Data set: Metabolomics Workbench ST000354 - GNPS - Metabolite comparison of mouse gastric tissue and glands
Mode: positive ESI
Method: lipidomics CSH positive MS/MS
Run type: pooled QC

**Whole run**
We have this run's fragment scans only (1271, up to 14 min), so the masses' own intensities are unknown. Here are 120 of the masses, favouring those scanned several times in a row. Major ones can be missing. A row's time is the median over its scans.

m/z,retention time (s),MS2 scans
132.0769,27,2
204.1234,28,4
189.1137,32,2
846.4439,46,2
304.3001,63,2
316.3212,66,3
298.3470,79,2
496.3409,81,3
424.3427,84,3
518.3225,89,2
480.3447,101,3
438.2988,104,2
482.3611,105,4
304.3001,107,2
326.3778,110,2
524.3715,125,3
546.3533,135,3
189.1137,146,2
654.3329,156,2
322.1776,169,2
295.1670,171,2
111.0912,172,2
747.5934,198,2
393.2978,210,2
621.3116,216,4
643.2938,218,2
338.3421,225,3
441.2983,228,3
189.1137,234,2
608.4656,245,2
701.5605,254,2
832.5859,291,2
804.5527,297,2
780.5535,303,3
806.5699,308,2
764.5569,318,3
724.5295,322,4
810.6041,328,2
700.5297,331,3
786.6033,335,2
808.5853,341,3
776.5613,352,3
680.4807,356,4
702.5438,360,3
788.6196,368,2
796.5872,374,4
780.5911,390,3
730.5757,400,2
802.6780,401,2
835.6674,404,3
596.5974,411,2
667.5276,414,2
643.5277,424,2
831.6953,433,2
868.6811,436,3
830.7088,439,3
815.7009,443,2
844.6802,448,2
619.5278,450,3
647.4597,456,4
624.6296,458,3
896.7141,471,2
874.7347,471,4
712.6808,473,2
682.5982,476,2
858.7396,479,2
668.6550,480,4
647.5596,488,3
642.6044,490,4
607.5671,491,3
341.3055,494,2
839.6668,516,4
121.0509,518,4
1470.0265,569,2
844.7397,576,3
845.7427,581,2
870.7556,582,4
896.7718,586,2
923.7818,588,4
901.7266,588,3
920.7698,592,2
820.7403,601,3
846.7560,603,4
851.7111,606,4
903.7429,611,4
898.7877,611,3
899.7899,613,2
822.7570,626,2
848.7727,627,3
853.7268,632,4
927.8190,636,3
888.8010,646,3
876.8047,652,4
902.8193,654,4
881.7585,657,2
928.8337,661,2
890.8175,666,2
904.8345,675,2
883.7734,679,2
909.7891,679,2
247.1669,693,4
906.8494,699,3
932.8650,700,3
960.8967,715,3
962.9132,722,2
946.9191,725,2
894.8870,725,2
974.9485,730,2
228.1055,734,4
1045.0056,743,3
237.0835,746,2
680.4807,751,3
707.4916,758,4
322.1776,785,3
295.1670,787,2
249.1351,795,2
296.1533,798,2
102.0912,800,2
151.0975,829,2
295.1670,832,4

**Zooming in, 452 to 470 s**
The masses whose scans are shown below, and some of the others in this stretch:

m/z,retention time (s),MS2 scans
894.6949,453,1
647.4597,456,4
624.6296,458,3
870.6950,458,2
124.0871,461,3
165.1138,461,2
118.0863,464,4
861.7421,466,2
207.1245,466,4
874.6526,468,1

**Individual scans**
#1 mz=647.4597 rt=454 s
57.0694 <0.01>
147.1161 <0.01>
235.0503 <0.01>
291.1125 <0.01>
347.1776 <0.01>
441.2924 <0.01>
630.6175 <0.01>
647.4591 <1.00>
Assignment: Ion C42H64O3P+, likely [M+H]+ of C42H63O3P; structure open. Estimated probability 0.93. Class: Benzene and substituted derivatives.
Peak assignments:
  57.0694 C4H9+
  147.1161 C11H15+
  647.4591 C42H64O3P+ (precursor)

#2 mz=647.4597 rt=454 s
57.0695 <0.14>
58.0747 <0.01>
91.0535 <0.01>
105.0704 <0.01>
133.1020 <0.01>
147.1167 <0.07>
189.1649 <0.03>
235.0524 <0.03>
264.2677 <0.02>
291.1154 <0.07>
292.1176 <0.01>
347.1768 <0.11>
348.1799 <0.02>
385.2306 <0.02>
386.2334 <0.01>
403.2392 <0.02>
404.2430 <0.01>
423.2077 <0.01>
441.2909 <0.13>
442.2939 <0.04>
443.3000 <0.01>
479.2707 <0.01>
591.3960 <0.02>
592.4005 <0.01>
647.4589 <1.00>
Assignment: [M+H]+ of C42H63O3P; best candidate, uncertain: Irgafos 168, CC(C)(C)c1ccc(OP(Oc2ccc(C(C)(C)C)cc2C(C)(C)C)Oc2ccc(C(C)(C)C)cc2C(C)(C)C)c(C(C)(C)C)c1. Estimated probability 0.59. Class: Benzene and substituted derivatives.
Structure candidates for C42H63O3P [M+H]+, most likely first:
  Irgafos 168, CC(C)(C)c1ccc(OP(Oc2ccc(C(C)(C)C)cc2C(C)(C)C)Oc2ccc(C(C)(C)C)cc2C(C)(C)C)c(C(C)(C)C)c1 (59%)
  tris(3,5-ditert-butylphenyl) phosphite, CC(C)(C)c1cc(OP(Oc2cc(C(C)(C)C)cc(C(C)(C)C)c2)Oc2cc(C(C)(C)C)cc(C(C)(C)C)c2)cc(C(C)(C)C)c1 (7%)
  none of these (34%)
Peak assignments:
  57.0695 C4H9+
  91.0535 C7H7+
  105.0704 C8H9+
  147.1167 C11H15+
  291.1154 C23H15+
  347.1768 C20H28O3P+
  403.2392 C24H36O3P+
  423.2077 C26H32O3P+
  479.2707 C30H40O3P+
  591.3960 C38H56O3P+ (loss of C4H8)
  647.4589 C42H64O3P+ (precursor)

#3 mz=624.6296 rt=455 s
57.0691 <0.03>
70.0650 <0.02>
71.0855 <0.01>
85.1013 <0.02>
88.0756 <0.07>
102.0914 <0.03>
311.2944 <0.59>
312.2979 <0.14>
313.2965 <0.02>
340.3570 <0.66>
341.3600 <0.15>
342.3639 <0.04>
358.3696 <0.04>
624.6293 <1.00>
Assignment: [M+H]+ of C40H81NO3; probably 2-[2-hydroxyethyl(octadecyl)amino]ethyl octadecanoate, CCCCCCCCCCCCCCCCCCN(CCO)CCOC(=O)CCCCCCCCCCCCCCCCC or a near isomer. Estimated probability 0.71. Class: Fatty Acyls.
Peak assignments:
  88.0756 C4H10NO+
  102.0914 C5H12NO+
  311.2944 C20H39O2+
  340.3570 C22H46NO+
  624.6293 C40H82NO3+ (precursor)

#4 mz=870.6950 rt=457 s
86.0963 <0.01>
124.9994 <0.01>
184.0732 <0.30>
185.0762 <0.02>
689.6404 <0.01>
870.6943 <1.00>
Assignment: [M+H]+ of PC 42:2, C50H96NO8P (rule-based lipid annotation).
Peak assignments:
  184.0732 C5H15NO4P+
  870.6943 C50H97NO8P+ (precursor)

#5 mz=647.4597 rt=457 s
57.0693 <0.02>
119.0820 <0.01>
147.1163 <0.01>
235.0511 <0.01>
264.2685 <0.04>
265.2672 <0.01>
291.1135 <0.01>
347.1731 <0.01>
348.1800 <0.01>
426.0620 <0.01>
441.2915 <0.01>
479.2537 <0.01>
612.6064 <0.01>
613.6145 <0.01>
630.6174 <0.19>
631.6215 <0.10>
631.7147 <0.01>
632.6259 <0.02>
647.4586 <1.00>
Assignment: The ion is C42H64O3P+. This scan alone may not settle the call.

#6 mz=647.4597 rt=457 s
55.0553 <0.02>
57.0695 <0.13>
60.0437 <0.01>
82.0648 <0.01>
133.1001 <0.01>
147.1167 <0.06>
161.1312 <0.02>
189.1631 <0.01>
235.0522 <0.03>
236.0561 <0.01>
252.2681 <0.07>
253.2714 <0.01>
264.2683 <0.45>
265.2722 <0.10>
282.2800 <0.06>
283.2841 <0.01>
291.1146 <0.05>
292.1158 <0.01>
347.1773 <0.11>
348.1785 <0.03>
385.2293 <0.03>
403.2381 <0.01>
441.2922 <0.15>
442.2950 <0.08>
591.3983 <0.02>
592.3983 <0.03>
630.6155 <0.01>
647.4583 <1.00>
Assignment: The ion is C42H64O3P+. This scan alone may not settle the call.

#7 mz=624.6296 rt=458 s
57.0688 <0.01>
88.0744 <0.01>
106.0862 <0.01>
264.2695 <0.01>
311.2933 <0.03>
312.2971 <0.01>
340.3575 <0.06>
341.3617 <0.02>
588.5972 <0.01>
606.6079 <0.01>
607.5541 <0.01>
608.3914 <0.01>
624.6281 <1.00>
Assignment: Tentative composition C40H82NO3+. This spectrum alone may not be enough to confirm it. Estimated probability 0.64.
Structure candidates for C40H81NO3 [M+H]+, most likely first:
  2-[2-hydroxyethyl(octadecyl)amino]ethyl octadecanoate, CCCCCCCCCCCCCCCCCCN(CCO)CCOC(=O)CCCCCCCCCCCCCCCCC (15%)
  none of these (85%)
Peak assignments:
  57.0688 C4H9+
  106.0862 C4H12NO2+
  311.2933 C20H39O2+
  340.3575 C22H46NO+
  624.6281 C40H82NO3+ (precursor)

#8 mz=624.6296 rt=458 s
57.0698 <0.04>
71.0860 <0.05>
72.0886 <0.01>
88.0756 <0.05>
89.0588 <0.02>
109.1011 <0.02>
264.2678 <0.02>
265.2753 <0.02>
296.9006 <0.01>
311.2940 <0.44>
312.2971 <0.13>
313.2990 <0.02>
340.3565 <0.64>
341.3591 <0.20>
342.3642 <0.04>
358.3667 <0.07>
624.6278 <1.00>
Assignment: [M+H]+ of C40H81NO3; a weak lead is 2-[2-hydroxyethyl(octadecyl)amino]ethyl octadecanoate, CCCCCCCCCCCCCCCCCCN(CCO)CCOC(=O)CCCCCCCCCCCCCCCCC or something close to it. Estimated probability 0.70. Class: Fatty Acyls.
Peak assignments:
  57.0698 C4H9+
  71.0860 C5H11+
  88.0756 C4H10NO+
  311.2940 C20H39O2+
  340.3565 C22H46NO+
  358.3667 C22H48NO2+
  624.6278 C40H82NO3+ (precursor)

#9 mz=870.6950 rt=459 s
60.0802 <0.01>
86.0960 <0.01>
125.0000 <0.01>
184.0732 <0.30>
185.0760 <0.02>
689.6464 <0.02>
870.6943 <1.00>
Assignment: PC 42:2, C50H96NO8P, [M+H]+; phosphatidylcholine by its class-specific fragments.
Peak assignments:
  184.0732 C5H15NO4P+
  870.6943 C50H97NO8P+ (precursor)

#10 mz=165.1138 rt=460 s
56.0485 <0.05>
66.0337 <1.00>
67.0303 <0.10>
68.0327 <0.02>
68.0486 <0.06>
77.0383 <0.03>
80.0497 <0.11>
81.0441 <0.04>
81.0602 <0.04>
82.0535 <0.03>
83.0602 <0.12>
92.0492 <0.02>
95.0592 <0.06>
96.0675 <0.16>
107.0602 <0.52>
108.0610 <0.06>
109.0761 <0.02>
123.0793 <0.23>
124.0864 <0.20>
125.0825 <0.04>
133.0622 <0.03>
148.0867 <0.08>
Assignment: The ion is C8H13N4+. Estimated probability 1.00.
Peak assignments:
  56.0485 C3H6N+
  66.0337 C4H4N+ (loss of C4H9N3)
  68.0486 C4H6N+ (loss of C4H7N3)
  80.0497 C5H6N+ (loss of C3H7N3)
  81.0441 C4H5N2+ (loss of C4H8N2)
  83.0602 C4H7N2+ (loss of C4H6N2)
  95.0592 C5H7N2+ (loss of C3H6N2)
  107.0602 C6H7N2+ (loss of C2H6N2)
  123.0793 C6H9N3+•
  124.0864 C6H10N3+ (loss of C2H3N)
  148.0867 C8H10N3+ (loss of NH3)

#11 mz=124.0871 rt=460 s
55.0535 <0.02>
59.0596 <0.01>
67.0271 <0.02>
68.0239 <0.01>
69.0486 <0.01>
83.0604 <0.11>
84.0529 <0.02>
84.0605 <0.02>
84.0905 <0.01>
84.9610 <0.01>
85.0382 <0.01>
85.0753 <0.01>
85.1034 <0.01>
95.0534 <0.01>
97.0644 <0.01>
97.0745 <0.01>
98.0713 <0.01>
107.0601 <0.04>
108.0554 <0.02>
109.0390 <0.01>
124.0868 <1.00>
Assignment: The ion is C6H10N3+. Estimated probability 0.99.
Peak assignments:
  55.0535 C4H7+ (loss of C2H3N3)
  59.0596 C2H7N2+ (loss of C4H3N)
  83.0604 C4H7N2+ (loss of C2H3N)
  85.0753 C4H9N2+ (loss of C2HN)
  98.0713 C4H8N3+ (loss of C2H2)
  107.0601 C6H7N2+ (loss of NH3)
  108.0554 C5H6N3+ (loss of CH4)
  124.0868 C6H10N3+ (precursor)

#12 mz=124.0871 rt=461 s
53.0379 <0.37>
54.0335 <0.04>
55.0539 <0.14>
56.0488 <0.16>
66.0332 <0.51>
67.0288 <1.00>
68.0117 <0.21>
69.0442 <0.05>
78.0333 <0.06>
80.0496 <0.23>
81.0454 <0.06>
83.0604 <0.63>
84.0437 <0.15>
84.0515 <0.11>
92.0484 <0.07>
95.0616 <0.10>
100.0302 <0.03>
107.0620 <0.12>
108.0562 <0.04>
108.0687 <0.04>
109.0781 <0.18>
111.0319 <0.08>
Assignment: The ion is C6H10N3+. Estimated probability 1.00. Class: Diazines.
Peak assignments:
  53.0379 C4H5+ (loss of C2H5N3)
  55.0539 C4H7+ (loss of C2H3N3)
  56.0488 C3H6N+ (loss of C3H4N2)
  66.0332 C4H4N+ (loss of C2H6N2)
  67.0288 C3H3N2+ (loss of C3H7N)
  69.0442 C3H5N2+ (loss of C3H5N)
  78.0333 C5H4N+ (loss of CH6N2)
  80.0496 C5H6N+ (loss of CH4N2)
  81.0454 C4H5N2+ (loss of C2H5N)
  83.0604 C4H7N2+ (loss of C2H3N)

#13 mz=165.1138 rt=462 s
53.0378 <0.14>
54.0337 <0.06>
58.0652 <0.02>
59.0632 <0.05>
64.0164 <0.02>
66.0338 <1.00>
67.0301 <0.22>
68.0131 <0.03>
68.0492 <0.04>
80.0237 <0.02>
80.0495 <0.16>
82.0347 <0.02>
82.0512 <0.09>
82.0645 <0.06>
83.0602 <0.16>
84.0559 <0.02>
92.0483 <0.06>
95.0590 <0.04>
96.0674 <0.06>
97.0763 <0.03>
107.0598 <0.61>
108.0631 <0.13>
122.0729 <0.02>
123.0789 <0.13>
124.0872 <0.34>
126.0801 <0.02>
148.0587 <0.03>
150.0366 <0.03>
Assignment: The ion is C8H13N4+. Estimated probability 1.00.
Peak assignments:
  53.0378 C4H5+
  54.0337 C3H4N+
  66.0338 C4H4N+ (loss of C4H9N3)
  68.0492 C4H6N+ (loss of C4H7N3)
  80.0495 C5H6N+ (loss of C3H7N3)
  82.0645 C5H8N+ (loss of C3H5N3)
  83.0602 C4H7N2+ (loss of C4H6N2)
  107.0598 C6H7N2+ (loss of C2H6N2)
  123.0789 C6H9N3+•
  124.0872 C6H10N3+ (loss of C2H3N)

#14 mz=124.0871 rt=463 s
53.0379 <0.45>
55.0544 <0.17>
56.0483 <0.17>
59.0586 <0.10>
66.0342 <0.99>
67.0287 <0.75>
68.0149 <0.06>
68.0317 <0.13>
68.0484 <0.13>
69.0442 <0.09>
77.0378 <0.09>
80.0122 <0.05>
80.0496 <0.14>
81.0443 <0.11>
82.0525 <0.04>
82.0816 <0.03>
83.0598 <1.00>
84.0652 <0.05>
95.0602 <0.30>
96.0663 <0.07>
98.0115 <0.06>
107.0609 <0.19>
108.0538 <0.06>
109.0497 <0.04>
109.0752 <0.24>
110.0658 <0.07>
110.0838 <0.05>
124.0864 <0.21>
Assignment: The ion is C6H10N3+. Estimated probability 1.00. Class: Diazines.
Peak assignments:
  53.0379 C4H5+ (loss of C2H5N3)
  55.0544 C4H7+ (loss of C2H3N3)
  66.0342 C4H4N+ (loss of C2H6N2)
  67.0287 C3H3N2+ (loss of C3H7N)
  68.0484 C4H6N+ (loss of C2H4N2)
  69.0442 C3H5N2+ (loss of C3H5N)
  80.0496 C5H6N+ (loss of CH4N2)
  81.0443 C4H5N2+ (loss of C2H5N)
  83.0598 C4H7N2+ (loss of C2H3N)
  95.0602 C5H7N2+ (loss of CH3N)
  107.0609 C6H7N2+ (loss of NH3)
  124.0864 C6H10N3+ (precursor)

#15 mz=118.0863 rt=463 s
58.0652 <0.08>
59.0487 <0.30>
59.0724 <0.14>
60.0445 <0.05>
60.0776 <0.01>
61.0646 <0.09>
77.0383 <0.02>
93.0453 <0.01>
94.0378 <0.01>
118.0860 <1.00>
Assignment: The ion is C5H12NO2+. Estimated probability 1.00.
Structure candidates for C5H12NO2 [M]+, most likely first:
  methoxycarbonyl(trimethyl)azanium, COC(=O)[N+](C)(C)C (26%)
  C[N+](C)(C)COC=O (in silico) (4%)
  none of these (70%)
Peak assignments:
  58.0652 C3H8N+ (loss of C2H4O2)
  59.0487 C3H7O+ (loss of C2H5NO)
  60.0445 C2H6NO+ (loss of C3H6O)
  61.0646 C3H9O+ (loss of C2H3NO)
  118.0860 C5H12NO2+ (precursor)

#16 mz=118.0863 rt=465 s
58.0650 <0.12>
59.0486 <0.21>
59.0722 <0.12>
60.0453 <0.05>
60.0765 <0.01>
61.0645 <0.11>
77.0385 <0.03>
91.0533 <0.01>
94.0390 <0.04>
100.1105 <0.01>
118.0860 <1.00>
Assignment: The ion is C5H12NO2+. Estimated probability 1.00.
Structure candidates for C5H12NO2 [M]+, most likely first:
  methoxycarbonyl(trimethyl)azanium, COC(=O)[N+](C)(C)C (26%)
  C[N+](C)(C)COC=O (in silico) (4%)
  none of these (70%)
Peak assignments:
  58.0650 C3H8N+ (loss of C2H4O2)
  59.0486 C3H7O+ (loss of C2H5NO)
  61.0645 C3H9O+ (loss of C2H3NO)
  118.0860 C5H12NO2+ (precursor)

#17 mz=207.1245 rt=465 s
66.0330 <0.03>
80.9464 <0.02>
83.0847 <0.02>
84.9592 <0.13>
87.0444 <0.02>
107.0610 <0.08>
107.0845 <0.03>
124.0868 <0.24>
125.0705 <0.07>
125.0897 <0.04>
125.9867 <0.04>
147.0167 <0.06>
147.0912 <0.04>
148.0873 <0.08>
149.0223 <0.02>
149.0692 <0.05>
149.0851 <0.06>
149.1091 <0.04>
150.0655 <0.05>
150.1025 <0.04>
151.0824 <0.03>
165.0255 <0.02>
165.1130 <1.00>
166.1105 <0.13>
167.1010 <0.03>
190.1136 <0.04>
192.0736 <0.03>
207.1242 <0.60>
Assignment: Ion C10H15N4O+, likely [M+H]+ of C10H14N4O; structure open. Estimated probability 0.80.
Peak assignments:
  107.0610 C6H7N2+
  124.0868 C6H10N3+ (loss of C4H5NO)
  125.0705 C6H9N2O+ (loss of C4H6N2)
  147.0912 C9H11N2+ (loss of CH4N2O)
  148.0873 C8H10N3+ (loss of C2H5NO)
  150.0655 C7H8N3O+ (loss of C3H7N)
  150.1025 C8H12N3+ (loss of C2H3NO)
  165.1130 C8H13N4+ (loss of C2H2O)
  166.1105 C9H14N2O+•
  207.1242 C10H15N4O+ (precursor)

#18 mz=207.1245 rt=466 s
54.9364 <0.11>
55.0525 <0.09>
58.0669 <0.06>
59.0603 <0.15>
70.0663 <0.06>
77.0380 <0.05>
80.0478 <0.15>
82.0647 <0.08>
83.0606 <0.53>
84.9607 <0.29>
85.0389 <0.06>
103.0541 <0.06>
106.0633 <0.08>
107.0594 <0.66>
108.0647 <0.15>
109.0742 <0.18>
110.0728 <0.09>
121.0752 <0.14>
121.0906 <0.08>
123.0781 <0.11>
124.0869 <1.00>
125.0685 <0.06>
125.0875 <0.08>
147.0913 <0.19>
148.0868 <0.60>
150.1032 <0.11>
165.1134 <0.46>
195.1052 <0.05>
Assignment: The ion is C10H15N4O+. Estimated probability 0.91.
Peak assignments:
  59.0603 C2H7N2+
  77.0380 C6H5+
  82.0647 C5H8N+
  83.0606 C4H7N2+
  85.0389 C3H5N2O+
  103.0541 C8H7+
  107.0594 C6H7N2+
  121.0752 C7H9N2+ (loss of C3H6N2O)
  123.0781 C6H9N3+•
  124.0869 C6H10N3+ (loss of C4H5NO)
  147.0913 C9H11N2+ (loss of CH4N2O)
  148.0868 C8H10N3+ (loss of C2H5NO)
  150.1032 C8H12N3+ (loss of C2H3NO)
  165.1134 C8H13N4+ (loss of C2H2O)

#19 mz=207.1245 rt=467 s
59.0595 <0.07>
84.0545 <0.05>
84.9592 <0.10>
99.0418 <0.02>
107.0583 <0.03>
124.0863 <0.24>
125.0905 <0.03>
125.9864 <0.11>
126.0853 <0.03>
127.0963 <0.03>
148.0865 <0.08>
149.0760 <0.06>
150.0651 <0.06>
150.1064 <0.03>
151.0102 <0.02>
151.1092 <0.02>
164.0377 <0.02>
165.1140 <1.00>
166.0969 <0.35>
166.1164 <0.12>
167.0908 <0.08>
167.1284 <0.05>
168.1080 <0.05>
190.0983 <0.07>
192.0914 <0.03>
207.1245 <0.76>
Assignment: The ion is C10H15N4O+. Estimated probability 0.97.
Peak assignments:
  59.0595 C2H7N2+
  84.0545 C3H6N3+
  124.0863 C6H10N3+ (loss of C4H5NO)
  148.0865 C8H10N3+ (loss of C2H5NO)
  150.0651 C7H8N3O+ (loss of C3H7N)
  165.1140 C8H13N4+ (loss of C2H2O)
  166.0969 C8H12N3O+ (loss of C2H3N)
  207.1245 C10H15N4O+ (precursor)

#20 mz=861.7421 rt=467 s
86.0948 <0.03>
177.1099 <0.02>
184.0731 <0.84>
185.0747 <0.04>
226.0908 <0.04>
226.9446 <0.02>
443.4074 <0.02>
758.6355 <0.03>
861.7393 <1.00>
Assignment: Tentatively the lipid SM 44:0;O3 (C49H101N2O7P, [M+H]+). Estimated probability 0.67.
Peak assignments:
  184.0731 C5H15NO4P+
  861.7393 C49H102N2O7P+ (precursor)

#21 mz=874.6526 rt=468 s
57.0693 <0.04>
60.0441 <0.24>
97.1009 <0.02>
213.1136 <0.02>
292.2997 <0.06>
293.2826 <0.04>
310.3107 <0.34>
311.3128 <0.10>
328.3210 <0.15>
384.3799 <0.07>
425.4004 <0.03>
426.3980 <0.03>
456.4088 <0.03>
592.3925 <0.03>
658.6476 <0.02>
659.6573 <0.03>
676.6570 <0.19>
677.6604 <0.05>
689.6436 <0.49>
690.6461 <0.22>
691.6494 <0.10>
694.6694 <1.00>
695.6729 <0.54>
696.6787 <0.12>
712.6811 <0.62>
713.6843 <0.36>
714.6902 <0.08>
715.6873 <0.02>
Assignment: PS 42:1, C48H92NO10P, [M+H]+; phosphatidylserine by its class-specific fragments. Only the total of carbons and double bonds is known.
Peak assignments:
  60.0441 C2H6NO+
  292.2997 C20H38N+
  310.3107 C20H40NO+
  328.3210 C20H42NO2+
  676.6570 C44H86NO3+
  689.6436 C45H85O4+
  694.6694 C44H88NO4+
  712.6811 C44H90NO5+

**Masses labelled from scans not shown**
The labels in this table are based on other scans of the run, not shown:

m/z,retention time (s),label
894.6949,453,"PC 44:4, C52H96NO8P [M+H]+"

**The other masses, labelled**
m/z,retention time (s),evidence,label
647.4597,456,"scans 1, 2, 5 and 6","tentatively Irgafos 168, C42H63O3P [M+H]+, usually a lab contaminant"
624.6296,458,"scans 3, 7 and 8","likely 2-[2-hydroxyethyl(octadecyl)amino]ethyl octadecanoate or an isomer, C40H81NO3 [M+H]+, usually a lab contaminant"
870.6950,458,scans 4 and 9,"PC 42:2, C50H96NO8P [M+H]+"
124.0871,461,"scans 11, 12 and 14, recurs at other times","C6H10N3+ (perhaps background, or a peak's tail)"
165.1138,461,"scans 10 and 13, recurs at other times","C8H13N4+ (perhaps background, or a peak's tail)"
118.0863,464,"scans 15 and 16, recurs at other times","C5H12NO2+ (perhaps background, or a peak's tail)"
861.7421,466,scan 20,"tentatively SM 44:0;O3, C49H101N2O7P [M+H]+"
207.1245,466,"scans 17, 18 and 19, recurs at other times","probably C10H14N4O [M+H]+ (perhaps background, or a peak's tail)"
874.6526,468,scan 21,"PS 42:1, C48H92NO10P [M+H]+"